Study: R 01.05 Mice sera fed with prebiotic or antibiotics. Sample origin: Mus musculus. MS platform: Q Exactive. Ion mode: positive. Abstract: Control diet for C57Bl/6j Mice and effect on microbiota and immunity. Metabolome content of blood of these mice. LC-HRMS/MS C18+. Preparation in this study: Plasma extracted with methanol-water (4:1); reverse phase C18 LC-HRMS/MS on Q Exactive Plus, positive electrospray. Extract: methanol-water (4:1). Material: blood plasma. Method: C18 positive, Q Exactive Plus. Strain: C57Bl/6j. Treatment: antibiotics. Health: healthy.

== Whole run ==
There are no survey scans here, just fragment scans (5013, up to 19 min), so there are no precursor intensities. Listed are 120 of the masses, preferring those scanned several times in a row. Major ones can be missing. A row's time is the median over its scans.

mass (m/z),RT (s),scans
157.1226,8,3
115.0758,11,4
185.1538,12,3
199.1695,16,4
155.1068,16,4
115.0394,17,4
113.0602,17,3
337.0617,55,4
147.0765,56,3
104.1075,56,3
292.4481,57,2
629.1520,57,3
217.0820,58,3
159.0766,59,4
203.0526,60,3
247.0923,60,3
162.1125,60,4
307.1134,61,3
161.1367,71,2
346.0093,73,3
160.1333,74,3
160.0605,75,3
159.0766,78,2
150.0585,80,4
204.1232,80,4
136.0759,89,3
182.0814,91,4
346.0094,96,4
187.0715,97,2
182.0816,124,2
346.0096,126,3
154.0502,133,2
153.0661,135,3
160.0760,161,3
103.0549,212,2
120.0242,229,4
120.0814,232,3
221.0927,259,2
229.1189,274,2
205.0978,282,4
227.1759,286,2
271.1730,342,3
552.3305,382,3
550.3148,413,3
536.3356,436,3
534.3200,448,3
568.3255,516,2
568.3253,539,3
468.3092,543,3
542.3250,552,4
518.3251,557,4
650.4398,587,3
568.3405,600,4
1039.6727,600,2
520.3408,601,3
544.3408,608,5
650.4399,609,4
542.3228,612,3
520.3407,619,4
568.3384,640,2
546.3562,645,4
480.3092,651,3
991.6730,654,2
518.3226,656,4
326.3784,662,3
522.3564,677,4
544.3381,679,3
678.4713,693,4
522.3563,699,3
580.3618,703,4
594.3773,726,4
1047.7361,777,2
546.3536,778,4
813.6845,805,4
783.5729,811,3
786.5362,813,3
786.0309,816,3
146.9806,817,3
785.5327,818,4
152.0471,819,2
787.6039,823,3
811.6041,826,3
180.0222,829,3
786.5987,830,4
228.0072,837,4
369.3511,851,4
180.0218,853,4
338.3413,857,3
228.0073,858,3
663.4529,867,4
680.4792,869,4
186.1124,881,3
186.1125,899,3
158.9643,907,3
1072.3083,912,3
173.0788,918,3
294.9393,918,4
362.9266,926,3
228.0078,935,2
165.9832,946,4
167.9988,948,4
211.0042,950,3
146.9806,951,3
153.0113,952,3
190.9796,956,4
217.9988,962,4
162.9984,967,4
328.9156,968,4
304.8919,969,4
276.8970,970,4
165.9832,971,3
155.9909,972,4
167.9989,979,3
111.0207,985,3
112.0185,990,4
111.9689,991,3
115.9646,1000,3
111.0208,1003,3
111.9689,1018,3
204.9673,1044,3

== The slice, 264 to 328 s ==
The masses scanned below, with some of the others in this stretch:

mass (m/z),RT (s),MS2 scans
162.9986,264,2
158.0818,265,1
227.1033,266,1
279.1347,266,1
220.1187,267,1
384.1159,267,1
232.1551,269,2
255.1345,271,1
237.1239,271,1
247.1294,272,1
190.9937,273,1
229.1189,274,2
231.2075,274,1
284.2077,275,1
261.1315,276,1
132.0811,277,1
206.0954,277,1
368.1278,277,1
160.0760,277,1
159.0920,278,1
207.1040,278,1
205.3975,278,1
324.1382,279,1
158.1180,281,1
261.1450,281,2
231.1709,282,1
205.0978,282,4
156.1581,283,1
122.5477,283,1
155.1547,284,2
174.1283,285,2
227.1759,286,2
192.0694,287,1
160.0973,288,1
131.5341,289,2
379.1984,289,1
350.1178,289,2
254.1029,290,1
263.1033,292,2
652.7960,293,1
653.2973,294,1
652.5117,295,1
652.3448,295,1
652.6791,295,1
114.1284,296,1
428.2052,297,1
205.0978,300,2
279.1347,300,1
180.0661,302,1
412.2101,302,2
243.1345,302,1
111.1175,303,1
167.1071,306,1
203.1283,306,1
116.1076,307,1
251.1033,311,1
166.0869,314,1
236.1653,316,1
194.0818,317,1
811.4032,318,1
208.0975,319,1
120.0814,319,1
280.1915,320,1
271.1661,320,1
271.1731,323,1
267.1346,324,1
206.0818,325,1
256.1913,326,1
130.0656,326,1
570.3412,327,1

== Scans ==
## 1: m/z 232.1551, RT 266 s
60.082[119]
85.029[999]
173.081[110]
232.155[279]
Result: Level 3: CAR 4:0 | C11H21NO4 | [M+H]+.
Annotated peaks: m/z 60.082 C3H10N+; m/z 85.029 C4H5O2+; m/z 173.081 C8H13O4+ (loss of C3H9N); m/z 232.155 C11H22NO4+ precursor

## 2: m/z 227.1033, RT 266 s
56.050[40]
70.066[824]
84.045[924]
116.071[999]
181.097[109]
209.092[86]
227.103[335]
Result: Neutral formula C10H14N2O4 ([M+H]+); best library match PyroGlu-Pro, SMILES O=C1CCC(C(=O)N2CCCC2C(=O)O)N1. No standard was run, so an isomer is possible. Class: Organic acids and derivatives / Carboxylic acids and derivatives.
Annotated peaks: m/z 56.050 C3H6N+; m/z 70.066 C4H8N+ pyrrolinium (proline/pyrrolidine immonium); m/z 84.045 C4H6NO+; m/z 116.071 C5H10NO2+; m/z 181.097 C9H13N2O2+ (loss of CH2O2); m/z 209.092 C10H13N2O3+ (loss of H2O); m/z 227.103 C10H15N2O4+ precursor

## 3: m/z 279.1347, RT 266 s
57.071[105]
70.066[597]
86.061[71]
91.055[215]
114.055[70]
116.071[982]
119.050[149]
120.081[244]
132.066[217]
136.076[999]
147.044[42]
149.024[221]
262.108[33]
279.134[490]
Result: Putatively tyrosyl-proline (C14H18N2O4, [M+H]+): C1(C(=O)O)CCCN1C(=O)C(N)Cc1ccc(O)cc1 Isomers are not excluded. Class: Organic acids and derivatives / Carboxylic acids and derivatives.
Annotated peaks: m/z 70.066 C4H8N+ pyrrolinium (proline/pyrrolidine immonium); m/z 91.055 C7H7+ benzyl/tropylium; m/z 114.055 C5H8NO2+; m/z 116.071 C5H10NO2+; m/z 119.050 C8H7O+; m/z 120.081 C8H10N+ phenylalanine immonium; m/z 136.076 C8H10NO+ tyrosine immonium; m/z 147.044 C9H7O2+; m/z 149.024 C8H5O3+; m/z 262.108 C14H16NO4+ (loss of NH3); m/z 279.134 C14H19N2O4+ precursor

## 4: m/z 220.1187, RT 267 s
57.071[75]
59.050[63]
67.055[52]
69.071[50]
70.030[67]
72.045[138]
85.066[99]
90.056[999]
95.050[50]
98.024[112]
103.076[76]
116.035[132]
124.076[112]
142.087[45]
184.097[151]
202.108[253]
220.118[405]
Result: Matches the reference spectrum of pantothenic acid. Formula C9H17NO5, ion [M+H]+, structure CC(C)(CO)C(O)C(=O)NCCC(=O)O. (Organic oxygen compounds > Organooxygen compounds).
Annotated peaks: m/z 57.071 C4H9+; m/z 59.050 C3H7O+; m/z 67.055 C5H7+; m/z 69.071 C5H9+; m/z 70.030 C3H4NO+; m/z 72.045 C3H6NO+; m/z 85.066 C5H9O+; m/z 90.056 C3H8NO2+; m/z 95.050 C6H7O+; m/z 98.024 C4H4NO2+; m/z 103.076 C5H11O2+; m/z 116.035 C4H6NO3+; m/z 124.076 C7H10NO+; m/z 142.087 C7H12NO2+ (loss of C2H6O3); m/z 184.097 C9H14NO3+ (loss of 2 H2O); m/z 202.108 C9H16NO4+ (loss of H2O); m/z 220.118 C9H18NO5+ precursor

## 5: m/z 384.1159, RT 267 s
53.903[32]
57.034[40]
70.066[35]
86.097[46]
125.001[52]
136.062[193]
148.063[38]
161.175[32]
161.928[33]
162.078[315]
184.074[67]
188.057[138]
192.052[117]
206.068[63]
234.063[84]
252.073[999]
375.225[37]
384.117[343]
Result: S-N6-succinyladenosine, C14H17N5O8, [M+H]+, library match (level 2). SMILES O=C(O)CC(Nc1ncnc2c1ncn2C1OC(CO)C(O)C1O)C(=O)O. Belongs to Purine nucleosides.
Annotated peaks: m/z 148.063 C6H6N5+; m/z 384.117 C14H18N5O8+ precursor

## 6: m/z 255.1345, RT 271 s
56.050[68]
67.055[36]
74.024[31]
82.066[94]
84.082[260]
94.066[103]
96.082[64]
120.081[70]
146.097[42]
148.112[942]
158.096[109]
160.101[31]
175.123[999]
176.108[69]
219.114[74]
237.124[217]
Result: [M+H]+ of C12H18N2O4, probably pyrraline, NC(CCCCn1c(C=O)ccc1CO)C(=O)O. Confidence 0.70. Class: Carboxylic acids and derivatives.
Annotated peaks: m/z 56.050 C3H6N+; m/z 82.066 C5H8N+; m/z 84.082 C5H10N+; m/z 94.066 C6H8N+; m/z 96.082 C6H10N+; m/z 120.081 C8H10N+; m/z 146.097 C10H12N+; m/z 148.112 C10H14N+; m/z 175.123 C11H15N2+ (loss of CH4O4); m/z 176.108 C11H14NO+ (loss of CH5NO3); m/z 219.114 C12H15N2O2+ (loss of 2 H2O); m/z 237.124 C12H17N2O3+ (loss of H2O)
Candidates for C12H18N2O4 [M+H]+, with the chance of each: pyrraline, NC(CCCCn1c(C=O)ccc1CO)C(=O)O, p=70%; NC(CCCCc1cc(CO)[nH]c1C=O)C(=O)O, p=4%; other, p=26%

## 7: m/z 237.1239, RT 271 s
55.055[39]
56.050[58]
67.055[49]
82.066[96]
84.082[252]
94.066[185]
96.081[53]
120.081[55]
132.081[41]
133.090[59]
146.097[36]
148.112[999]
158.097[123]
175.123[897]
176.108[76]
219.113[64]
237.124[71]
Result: Comes out with scan 6, and the two masses fit one molecule, C12H18N2O4, as [M+H]+ there and [M+H-H2O]+ here. The ion is then C12H17N2O3+.
Annotated peaks: m/z 56.050 C3H6N+; m/z 67.055 C5H7+; m/z 82.066 C5H8N+; m/z 84.082 C5H10N+; m/z 94.066 C6H8N+; m/z 96.081 C6H10N+; m/z 120.081 C8H10N+; m/z 132.081 C9H10N+; m/z 148.112 C10H14N+ (loss of C2H3NO3); m/z 158.097 C11H12N+ (loss of CH5NO3); m/z 175.123 C11H15N2+ (loss of CH2O3); m/z 176.108 C11H14NO+ (loss of CH3NO2); m/z 237.124 C12H17N2O3+ precursor

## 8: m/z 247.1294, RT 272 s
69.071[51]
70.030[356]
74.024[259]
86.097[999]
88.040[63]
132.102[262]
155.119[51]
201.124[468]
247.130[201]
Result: Ion C10H19N2O5+, likely [M+H]+ of C10H18N2O5; structure open. Confidence 0.99.
Annotated peaks: m/z 69.071 C5H9+; m/z 70.030 C3H4NO+; m/z 74.024 C2H4NO2+; m/z 86.097 C5H12N+; m/z 88.040 C3H6NO2+; m/z 132.102 C6H14NO2+; m/z 155.119 C8H15N2O+ (loss of C2H4O4); m/z 201.124 C9H17N2O3+ (loss of CH2O2); m/z 247.130 C10H19N2O5+ precursor
Candidates for C10H18N2O5 [M+H]+, with the chance of each: beta-Aspartylleucine, CC(C)CC(NC(=O)CC(N)C(=O)O)C(=O)O, p=43%; Asp-Ile, CCC(C)C(NC(=O)C(N)CC(=O)O)C(=O)O, p=3%; other, p=54%

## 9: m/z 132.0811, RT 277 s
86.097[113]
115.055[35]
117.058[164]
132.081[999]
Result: Ion formula C9H10N+; adduct and structure open. Confidence 1.00. Class: Indoles and derivatives.
Annotated peaks: m/z 115.055 C9H7+ (loss of NH3); m/z 117.058 C8H7N+•; m/z 132.081 C9H10N+ precursor

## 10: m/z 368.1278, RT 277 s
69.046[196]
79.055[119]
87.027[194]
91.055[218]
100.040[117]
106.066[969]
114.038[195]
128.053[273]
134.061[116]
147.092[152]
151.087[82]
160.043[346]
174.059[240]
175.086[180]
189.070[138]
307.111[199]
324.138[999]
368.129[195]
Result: Ion C16H22N3O5S+, likely [M+H]+ of C16H21N3O5S; structure open. Confidence 0.98. Class: Carboxylic acids and derivatives.
Annotated peaks: m/z 69.046 C3H5N2+; m/z 79.055 C6H7+; m/z 87.027 C4H7S+; m/z 91.055 C7H7+; m/z 100.040 C4H6NO2+; m/z 106.066 C7H8N+; m/z 114.038 C5H8NS+; m/z 128.053 C6H10NS+; m/z 134.061 C8H8NO+; m/z 147.092 C9H11N2+; m/z 151.087 C8H11N2O+; m/z 160.043 C6H10NO2S+; m/z 174.059 C7H12NO2S+; m/z 189.070 C7H13N2O2S+; m/z 324.138 C15H22N3O3S+ (loss of CO2); m/z 368.129 C16H22N3O5S+ precursor
Candidates for C16H21N3O5S [M+H]+, with the chance of each: CC1(C)SC(C(NC(=O)C(N)c2ccccc2)C(=O)O)NC1C(=O)O, p=45%; CC(C)(S)C(N=CC(NC(=O)C(N)c1ccccc1)C(=O)O)C(=O)O (in silico), p=4%; other, p=51%

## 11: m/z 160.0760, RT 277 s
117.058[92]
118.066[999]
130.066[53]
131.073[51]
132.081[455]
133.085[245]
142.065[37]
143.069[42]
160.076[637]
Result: Ion C10H10NO+, likely [M+H]+ of C10H9NO; structure open. Confidence 0.95. Class: Indoles and derivatives.
Annotated peaks: m/z 118.066 C8H8N+ (loss of C2H2O); m/z 130.066 C9H8N+ (loss of CH2O); m/z 132.081 C9H10N+ (loss of CO); m/z 160.076 C10H10NO+ precursor
Candidates for C10H9NO [M+H]+, with the chance of each: Indole-3-acetaldehyde, O=CCc1c[nH]c2ccccc12, p=29%; other, p=71%

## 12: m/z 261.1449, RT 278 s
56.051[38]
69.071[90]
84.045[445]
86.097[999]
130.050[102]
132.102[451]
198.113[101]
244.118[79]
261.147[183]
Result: Neutral formula C11H20N2O5 ([M+H]+); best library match gamma-Glutamylleucine, SMILES CC(C)CC(NC(=O)CCC(N)C(=O)O)C(=O)O. Regioisomers cannot be ruled out by MS2. Belongs to Organic acids and derivatives / Carboxylic acids and derivatives.
Annotated peaks: m/z 56.051 C3H6N+; m/z 84.045 C4H6NO+; m/z 86.097 C5H12N+; m/z 130.050 C5H8NO3+; m/z 132.102 C6H14NO2+; m/z 198.113 C10H16NO3+ (loss of CH5NO2); m/z 261.147 C11H21N2O5+ precursor

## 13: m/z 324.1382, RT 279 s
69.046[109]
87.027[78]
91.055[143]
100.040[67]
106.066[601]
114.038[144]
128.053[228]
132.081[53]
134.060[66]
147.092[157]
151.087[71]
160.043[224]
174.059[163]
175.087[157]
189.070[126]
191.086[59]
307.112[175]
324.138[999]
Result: Ion formula C15H22N3O3S+; adduct and structure open. Confidence 1.00. Class: Carboxylic acids and derivatives.
Annotated peaks: m/z 69.046 C3H5N2+; m/z 87.027 C4H7S+; m/z 91.055 C7H7+; m/z 100.040 C4H6NO2+; m/z 106.066 C7H8N+; m/z 114.038 C5H8NS+; m/z 128.053 C6H10NS+; m/z 132.081 C9H10N+; m/z 134.060 C8H8NO+; m/z 147.092 C9H11N2+; m/z 151.087 C8H11N2O+; m/z 160.043 C6H10NO2S+; m/z 174.059 C7H12NO2S+; m/z 175.087 C10H11N2O+; m/z 189.070 C7H13N2O2S+; m/z 191.086 C7H15N2O2S+; m/z 307.112 C15H19N2O3S+ (loss of NH3); m/z 324.138 C15H22N3O3S+ precursor

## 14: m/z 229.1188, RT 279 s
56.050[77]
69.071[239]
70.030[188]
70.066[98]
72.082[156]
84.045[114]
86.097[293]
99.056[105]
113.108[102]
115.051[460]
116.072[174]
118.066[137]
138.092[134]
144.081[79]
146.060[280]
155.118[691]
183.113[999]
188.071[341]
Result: Ion C10H17N2O4+, likely [M+H]+ of C10H16N2O4; structure open. Confidence 0.82. Class: Carboxylic acids and derivatives.
Annotated peaks: m/z 56.050 C3H6N+; m/z 69.071 C5H9+; m/z 70.030 C3H4NO+; m/z 70.066 C4H8N+; m/z 72.082 C4H10N+; m/z 84.045 C4H6NO+; m/z 86.097 C5H12N+; m/z 99.056 C4H7N2O+; m/z 113.108 C6H13N2+; m/z 115.051 C4H7N2O2+; m/z 116.072 C5H10NO2+; m/z 118.066 C8H8N+; m/z 138.092 C8H12NO+ (loss of C2H5NO3); m/z 146.060 C9H8NO+; m/z 155.118 C8H15N2O+ (loss of C2H2O3); m/z 183.113 C9H15N2O2+ (loss of CH2O2)

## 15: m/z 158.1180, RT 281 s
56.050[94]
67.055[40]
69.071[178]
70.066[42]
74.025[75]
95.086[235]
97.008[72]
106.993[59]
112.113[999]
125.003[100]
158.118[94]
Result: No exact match. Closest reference: 2-amino-3-hydroxynonanoic acid, CCCCCCC(O)C(N)C(=O)O ([M+H-H2O]+ 172.1332), shifted by -14.0157 (-CH2). That gives C8H16NO2+. The link is tentative.
Annotated peaks: m/z 56.050 C3H6N+; m/z 67.055 C5H7+ (loss of C3H9NO2); m/z 69.071 C5H9+ (loss of C3H7NO2); m/z 70.066 C4H8N+ (loss of C4H8O2); m/z 74.025 C2H4NO2+ (loss of C6H12); m/z 95.086 C7H11+ (loss of CH5NO2); m/z 112.113 C7H14N+ (loss of CH2O2); m/z 158.118 C8H16NO2+ precursor

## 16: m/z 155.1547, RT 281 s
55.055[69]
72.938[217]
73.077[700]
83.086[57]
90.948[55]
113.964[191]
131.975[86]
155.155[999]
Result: Ion formula C9H19N2+; adduct and structure open. Confidence 0.99. Class: Organonitrogen compounds.
Annotated peaks: m/z 55.055 C4H7+; m/z 73.077 C3H9N2+ (loss of C6H10); m/z 83.086 C6H11+ (loss of C3H8N2); m/z 155.155 C9H19N2+ precursor

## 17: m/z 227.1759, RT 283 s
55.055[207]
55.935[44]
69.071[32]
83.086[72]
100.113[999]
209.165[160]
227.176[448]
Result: Ion formula C12H23N2O2+; adduct and structure open. Confidence 1.00.
Annotated peaks: m/z 55.055 C4H7+; m/z 83.086 C6H11+; m/z 100.113 C6H14N+; m/z 209.165 C12H21N2O+ (loss of H2O); m/z 227.176 C12H23N2O2+ precursor

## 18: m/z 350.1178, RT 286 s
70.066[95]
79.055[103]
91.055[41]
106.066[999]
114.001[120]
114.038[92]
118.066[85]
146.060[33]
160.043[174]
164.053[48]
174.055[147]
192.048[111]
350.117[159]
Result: Ampicillin, C16H19N3O4S, [M+H]+, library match (level 2). SMILES CC1(C)SC2C(N=C(O)C(N)c3ccccc3)C(=O)N2C1C(=O)O. Compound class: Lactams.
Annotated peaks: m/z 70.066 C4H8N+; m/z 79.055 C6H7+; m/z 91.055 C7H7+ benzyl/tropylium; m/z 106.066 C7H8N+; m/z 114.001 C4H4NOS+; m/z 114.038 C5H8NS+; m/z 118.066 C8H8N+; m/z 146.060 C9H8NO+; m/z 160.043 C6H10NO2S+; m/z 164.053 C9H10NS+; m/z 174.055 C10H8NO2+; m/z 192.048 C10H10NOS+; m/z 350.117 C16H20N3O4S+ precursor

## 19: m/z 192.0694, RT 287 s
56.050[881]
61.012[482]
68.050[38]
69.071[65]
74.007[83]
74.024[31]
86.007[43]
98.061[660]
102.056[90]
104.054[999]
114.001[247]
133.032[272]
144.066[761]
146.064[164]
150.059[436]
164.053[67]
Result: N-acetyl-dl-methionine, C7H13NO3S, [M+H]+, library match (level 2). SMILES CSCCC(NC(C)=O)C(=O)O Ambiguous: CCCC(=O)NC(CS)C(=O)O fits too. Class: Organic acids and derivatives / Carboxylic acids and derivatives.
Annotated peaks: m/z 56.050 C3H6N+; m/z 61.012 C2H5S+; m/z 68.050 C4H6N+; m/z 74.024 C2H4NO2+; m/z 98.061 C5H8NO+ (loss of C2H6O2S); m/z 102.056 C4H8NO2+ (loss of C3H6OS); m/z 104.054 C4H10NS+ (loss of C3H4O3); m/z 133.032 C5H9O2S+ (loss of C2H5NO); m/z 144.066 C6H10NO3+ (loss of CH4S); m/z 146.064 C6H12NOS+ (loss of CH2O2); m/z 150.059 C5H12NO2S+ (loss of C2H2O)

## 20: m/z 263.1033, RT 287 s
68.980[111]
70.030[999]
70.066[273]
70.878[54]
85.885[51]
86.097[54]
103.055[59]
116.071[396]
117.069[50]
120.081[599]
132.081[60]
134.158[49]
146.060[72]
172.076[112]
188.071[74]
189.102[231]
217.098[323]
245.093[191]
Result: Ion C13H15N2O4+, likely [M+H]+ of C13H14N2O4; structure open. Confidence 0.83. Class: Carboxylic acids and derivatives.
Annotated peaks: m/z 70.030 C3H4NO+; m/z 70.066 C4H8N+; m/z 103.055 C8H7+; m/z 116.071 C5H10NO2+; m/z 120.081 C8H10N+; m/z 132.081 C9H10N+; m/z 146.060 C9H8NO+; m/z 172.076 C11H10NO+ (loss of C2H5NO3); m/z 188.071 C11H10NO2+ (loss of C2H5NO2); m/z 189.102 C11H13N2O+ (loss of C2H2O3); m/z 217.098 C12H13N2O2+ (loss of CH2O2); m/z 245.093 C13H13N2O3+ (loss of H2O)
Candidates, with the chance of each: O=C(O)CC1NC(=O)C(Cc2ccccc2)NC1=O as [M+H]+, p=33%; 5-benzyl-1-methyl-3,6-dioxopiperazine-2-carboxylic acid, CN1C(=O)C(Cc2ccccc2)NC(=O)C1C(=O)O as [M+H]+, p=6%; Asp-Phe, NC(CC(=O)O)C(=O)NC(Cc1ccccc1)C(=O)O as [M+H-H2O]+, p=6%; 6-amino-3-benzyl-1,4-oxazocane-2,5,8-trione, NC1CC(=O)OC(=O)C(Cc2ccccc2)NC1=O as [M+H]+, p=5%; other, p=50%

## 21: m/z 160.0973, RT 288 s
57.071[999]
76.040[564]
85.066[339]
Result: Ion C7H14NO3+, likely [M+H]+ of C7H13NO3; structure open. Confidence 0.98. Class: Carboxylic acids and derivatives.
Annotated peaks: m/z 57.071 C4H9+; m/z 76.040 C2H6NO2+ (loss of C5H8O); m/z 85.066 C5H9O+ (loss of C2H5NO2)
Candidates for C7H13NO3 [M+H]+, with the chance of each: Gly-C5:0, CCCCC(=O)NCC(=O)O, p=20%; Isovalerylglycine, CC(C)CC(=O)NCC(=O)O, p=8%; other, p=72%

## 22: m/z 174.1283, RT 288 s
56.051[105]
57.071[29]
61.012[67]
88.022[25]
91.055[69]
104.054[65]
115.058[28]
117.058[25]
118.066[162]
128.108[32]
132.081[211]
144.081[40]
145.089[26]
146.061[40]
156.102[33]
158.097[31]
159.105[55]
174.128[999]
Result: Ion C12H16N+, likely [M+H]+ of C12H15N; structure open. Confidence 0.86.
Annotated peaks: m/z 56.051 C3H6N+; m/z 57.071 C4H9+; m/z 91.055 C7H7+ (loss of C5H9N); m/z 117.058 C8H7N+•; m/z 118.066 C8H8N+ (loss of C4H8); m/z 132.081 C9H10N+ (loss of C3H6); m/z 144.081 C10H10N+ (loss of C2H6); m/z 145.089 C10H11N+•; m/z 158.097 C11H12N+ (loss of CH4); m/z 159.105 C11H13N+•; m/z 174.128 C12H16N+ precursor
Candidates for C12H15N [M+H]+, with the chance of each: 2,2,4-Trimethyl-1,2-dihydroquinoline, CC1=CC(C)(C)Nc2ccccc21, p=34%; other, p=66%

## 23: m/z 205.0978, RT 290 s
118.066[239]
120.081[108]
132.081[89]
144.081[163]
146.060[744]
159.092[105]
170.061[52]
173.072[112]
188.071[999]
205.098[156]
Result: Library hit: Tryptophan; C11H12N2O2; [M+H]+; c1ccc2[nH]cc(CC(N)C(=O)O)c2c1. The spectrum does not separate it from O=C(O)CNCc1c[nH]c2ccccc12. (Organoheterocyclic compounds / Indoles and derivatives).
Annotated peaks: m/z 118.066 C8H8N+ (loss of C3H5NO2); m/z 132.081 C9H10N+ (loss of C2H3NO2); m/z 144.081 C10H10N+ (loss of CH3NO2); m/z 146.060 C9H8NO+ (loss of C2H5NO); m/z 159.092 C10H11N2+ (loss of CH2O2); m/z 170.061 C11H8NO+ (loss of H2O + NH3); m/z 188.071 C11H10NO2+ (loss of NH3); m/z 205.098 C11H13N2O2+ precursor

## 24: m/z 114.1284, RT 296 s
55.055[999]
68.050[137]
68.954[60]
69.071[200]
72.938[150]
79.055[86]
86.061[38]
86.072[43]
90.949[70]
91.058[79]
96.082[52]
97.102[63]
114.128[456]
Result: Ion formula C7H16N+; adduct and structure open. Confidence 0.95.
Annotated peaks: m/z 55.055 C4H7+ (loss of C3H9N); m/z 69.071 C5H9+ (loss of C2H7N); m/z 97.102 C7H13+ (loss of NH3); m/z 114.128 C7H16N+ precursor

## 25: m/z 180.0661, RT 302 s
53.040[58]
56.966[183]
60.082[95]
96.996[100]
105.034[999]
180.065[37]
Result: Ion formula C9H10NO3+; adduct and structure open. Confidence 1.00. Class: Benzene and substituted derivatives.
Annotated peaks: m/z 53.040 C4H5+; m/z 105.034 C7H5O+ (loss of C2H5NO2); m/z 180.065 C9H10NO3+ precursor

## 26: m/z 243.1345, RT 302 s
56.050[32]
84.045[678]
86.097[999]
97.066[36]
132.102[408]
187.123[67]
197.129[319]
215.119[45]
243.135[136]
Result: Ion formula C11H19N2O4+; adduct and structure open. Confidence 1.00. Class: Carboxylic acids and derivatives.
Annotated peaks: m/z 84.045 C4H6NO+; m/z 86.097 C5H12N+; m/z 132.102 C6H14NO2+; m/z 197.129 C10H17N2O2+ (loss of CH2O2); m/z 243.135 C11H19N2O4+ precursor

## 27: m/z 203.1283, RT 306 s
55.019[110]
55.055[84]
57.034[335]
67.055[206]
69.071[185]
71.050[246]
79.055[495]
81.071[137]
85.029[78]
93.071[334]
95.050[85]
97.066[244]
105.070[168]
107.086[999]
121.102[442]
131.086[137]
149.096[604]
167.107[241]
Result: Ion C10H19O4+, likely [M+H]+ of C10H18O4; structure open. Confidence 0.95.
Annotated peaks: m/z 55.019 C3H3O+; m/z 55.055 C4H7+; m/z 57.034 C3H5O+; m/z 67.055 C5H7+; m/z 69.071 C5H9+; m/z 71.050 C4H7O+; m/z 79.055 C6H7+; m/z 81.071 C6H9+; m/z 85.029 C4H5O2+; m/z 93.071 C7H9+; m/z 95.050 C6H7O+; m/z 97.066 C6H9O+; m/z 105.070 C8H9+; m/z 107.086 C8H11+; m/z 121.102 C9H13+; m/z 131.086 C10H11+; m/z 149.096 C10H13O+ (loss of 3 H2O); m/z 167.107 C10H15O2+ (loss of 2 H2O)

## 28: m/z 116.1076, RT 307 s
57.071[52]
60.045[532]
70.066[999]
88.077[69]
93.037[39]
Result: Ion formula C6H14NO+; adduct and structure open. Confidence 1.00.
Annotated peaks: m/z 57.071 C4H9+ (loss of C2H5NO); m/z 60.045 C2H6NO+ (loss of C4H8); m/z 70.066 C4H8N+ (loss of C2H6O); m/z 88.077 C4H10NO+ (loss of C2H4)

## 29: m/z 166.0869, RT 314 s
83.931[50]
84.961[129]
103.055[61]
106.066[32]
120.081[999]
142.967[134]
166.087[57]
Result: Ion formula C9H12NO2+; adduct and structure open. Confidence 1.00. Class: Carboxylic acids and derivatives.
Annotated peaks: m/z 103.055 C8H7+ (loss of CH5NO2); m/z 120.081 C8H10N+ (loss of CH2O2); m/z 166.087 C9H12NO2+ precursor

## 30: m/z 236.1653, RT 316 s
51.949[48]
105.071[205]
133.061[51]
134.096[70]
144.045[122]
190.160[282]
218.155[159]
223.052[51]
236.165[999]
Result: Ion C14H22NO2+, likely [M+H]+ of C14H21NO2; structure open. Confidence 0.97.
Annotated peaks: m/z 105.071 C8H9+; m/z 134.096 C9H12N+; m/z 190.160 C13H20N+ (loss of CH2O2); m/z 218.155 C14H20NO+ (loss of H2O); m/z 236.165 C14H22NO2+ precursor

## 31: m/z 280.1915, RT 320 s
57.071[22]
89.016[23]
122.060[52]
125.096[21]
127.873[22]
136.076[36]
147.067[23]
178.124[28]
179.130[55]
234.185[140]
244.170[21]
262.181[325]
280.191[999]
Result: Ion C16H26NO3+, likely [M+H]+ of C16H25NO3; structure open. Confidence 0.97.
Annotated peaks: m/z 57.071 C4H9+; m/z 122.060 C7H8NO+; m/z 125.096 C8H13O+; m/z 136.076 C8H10NO+; m/z 178.124 C11H16NO+; m/z 244.170 C16H22NO+ (loss of 2 H2O); m/z 262.181 C16H24NO2+ (loss of H2O); m/z 280.191 C16H26NO3+ precursor

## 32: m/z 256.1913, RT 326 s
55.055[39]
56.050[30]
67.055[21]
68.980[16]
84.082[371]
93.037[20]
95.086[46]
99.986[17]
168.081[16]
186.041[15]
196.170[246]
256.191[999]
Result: Ion C14H26NO3+, likely [M+H]+ of C14H25NO3; structure open. Confidence 0.91.
Annotated peaks: m/z 55.055 C4H7+; m/z 56.050 C3H6N+; m/z 67.055 C5H7+; m/z 84.082 C5H10N+; m/z 95.086 C7H11+; m/z 196.170 C12H22NO+ (loss of C2H4O2); m/z 256.191 C14H26NO3+ precursor
Candidates for C14H25NO3 [M+H]+, with the chance of each: 2-[1-(2-hydroxycycloheptyl)piperidin-2-yl]acetic acid, O=C(O)CC1CCCCN1C1CCCCCC1O, p=24%; other, p=76%

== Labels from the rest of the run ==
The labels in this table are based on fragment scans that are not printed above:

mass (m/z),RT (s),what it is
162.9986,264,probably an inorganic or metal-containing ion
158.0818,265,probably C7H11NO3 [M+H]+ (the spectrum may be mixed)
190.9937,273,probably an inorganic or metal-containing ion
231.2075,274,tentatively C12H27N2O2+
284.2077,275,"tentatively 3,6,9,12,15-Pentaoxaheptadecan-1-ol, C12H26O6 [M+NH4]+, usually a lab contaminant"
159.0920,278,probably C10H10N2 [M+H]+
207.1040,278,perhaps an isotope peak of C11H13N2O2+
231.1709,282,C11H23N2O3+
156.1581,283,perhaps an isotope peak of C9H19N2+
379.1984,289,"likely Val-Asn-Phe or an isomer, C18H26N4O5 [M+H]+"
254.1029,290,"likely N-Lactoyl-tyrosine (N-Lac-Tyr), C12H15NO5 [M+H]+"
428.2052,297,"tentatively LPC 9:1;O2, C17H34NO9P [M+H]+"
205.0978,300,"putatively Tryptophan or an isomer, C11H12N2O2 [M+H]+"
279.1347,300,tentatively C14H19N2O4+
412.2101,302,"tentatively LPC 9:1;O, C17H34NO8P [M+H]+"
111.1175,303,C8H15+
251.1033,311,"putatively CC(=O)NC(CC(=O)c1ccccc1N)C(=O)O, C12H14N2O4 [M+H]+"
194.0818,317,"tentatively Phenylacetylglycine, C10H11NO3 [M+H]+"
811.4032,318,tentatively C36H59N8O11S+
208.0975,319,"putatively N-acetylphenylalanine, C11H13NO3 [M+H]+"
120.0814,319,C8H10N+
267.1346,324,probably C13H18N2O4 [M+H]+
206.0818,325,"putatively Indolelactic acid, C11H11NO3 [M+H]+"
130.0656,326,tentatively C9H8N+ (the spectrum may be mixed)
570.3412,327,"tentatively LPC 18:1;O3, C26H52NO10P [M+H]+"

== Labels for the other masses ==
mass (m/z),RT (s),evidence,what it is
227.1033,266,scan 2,"putatively PyroGlu-Pro, C10H14N2O4 [M+H]+"
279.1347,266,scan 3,"putatively tyrosyl-proline, C14H18N2O4 [M+H]+"
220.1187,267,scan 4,"putatively pantothenic acid, C9H17NO5 [M+H]+"
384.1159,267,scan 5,"putatively S-N6-succinyladenosine, C14H17N5O8 [M+H]+"
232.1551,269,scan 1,"CAR 4:0, C11H21NO4 [M+H]+"
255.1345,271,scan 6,"likely pyrraline, C12H18N2O4 [M+H]+"
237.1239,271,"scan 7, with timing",probably [M+H-H2O]+ of the molecule that gives 255.1345 (likely pyrraline)
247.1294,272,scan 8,probably C10H18N2O5 [M+H]+
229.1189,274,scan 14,probably C10H16N2O4 [M+H]+
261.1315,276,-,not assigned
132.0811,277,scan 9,C9H10N+
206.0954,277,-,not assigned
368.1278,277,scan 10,probably C16H21N3O5S [M+H]+
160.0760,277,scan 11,probably C10H9NO [M+H]+
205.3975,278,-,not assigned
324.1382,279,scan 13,C15H22N3O3S+
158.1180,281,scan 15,C8H16NO2+
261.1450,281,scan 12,"putatively gamma-Glutamylleucine or an isomer, C11H20N2O5 [M+H]+"
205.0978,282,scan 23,"putatively Tryptophan or an isomer, C11H12N2O2 [M+H]+"
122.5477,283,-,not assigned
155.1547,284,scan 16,C9H19N2+
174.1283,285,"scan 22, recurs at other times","probably C12H15N [M+H]+ (perhaps background, or a peak's tail)"
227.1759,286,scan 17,C12H23N2O2+
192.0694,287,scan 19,"putatively N-acetyl-dl-methionine or an isomer, C7H13NO3S [M+H]+"
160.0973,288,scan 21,probably C7H13NO3 [M+H]+
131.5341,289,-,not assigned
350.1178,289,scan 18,"putatively Ampicillin, C16H19N3O4S [M+H]+"
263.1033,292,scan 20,probably C13H14N2O4 [M+H]+
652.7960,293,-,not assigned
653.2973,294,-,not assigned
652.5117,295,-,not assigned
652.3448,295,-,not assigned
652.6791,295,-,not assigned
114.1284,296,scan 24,C7H16N+
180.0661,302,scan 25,C9H10NO3+
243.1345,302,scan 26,C11H19N2O4+
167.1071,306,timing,probably [M+H-2H2O]+ of the molecule that gives 203.1283 (C10H18O4)
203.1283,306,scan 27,probably C10H18O4 [M+H]+
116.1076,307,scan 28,C6H14NO+
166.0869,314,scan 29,C9H12NO2+
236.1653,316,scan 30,probably C14H21NO2 [M+H]+
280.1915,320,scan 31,probably C16H25NO3 [M+H]+
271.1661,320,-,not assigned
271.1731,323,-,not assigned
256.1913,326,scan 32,probably C14H25NO3 [M+H]+

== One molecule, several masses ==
- At 271 s, 2 masses probably come from one molecule, likely pyrraline (C12H18N2O4): 255.1345 [M+H]+ and 237.1239 [M+H-H2O]+.
- At 306 s, 2 masses probably come from one molecule, C10H18O4: 203.1283 [M+H]+ and 167.1071 [M+H-2H2O]+.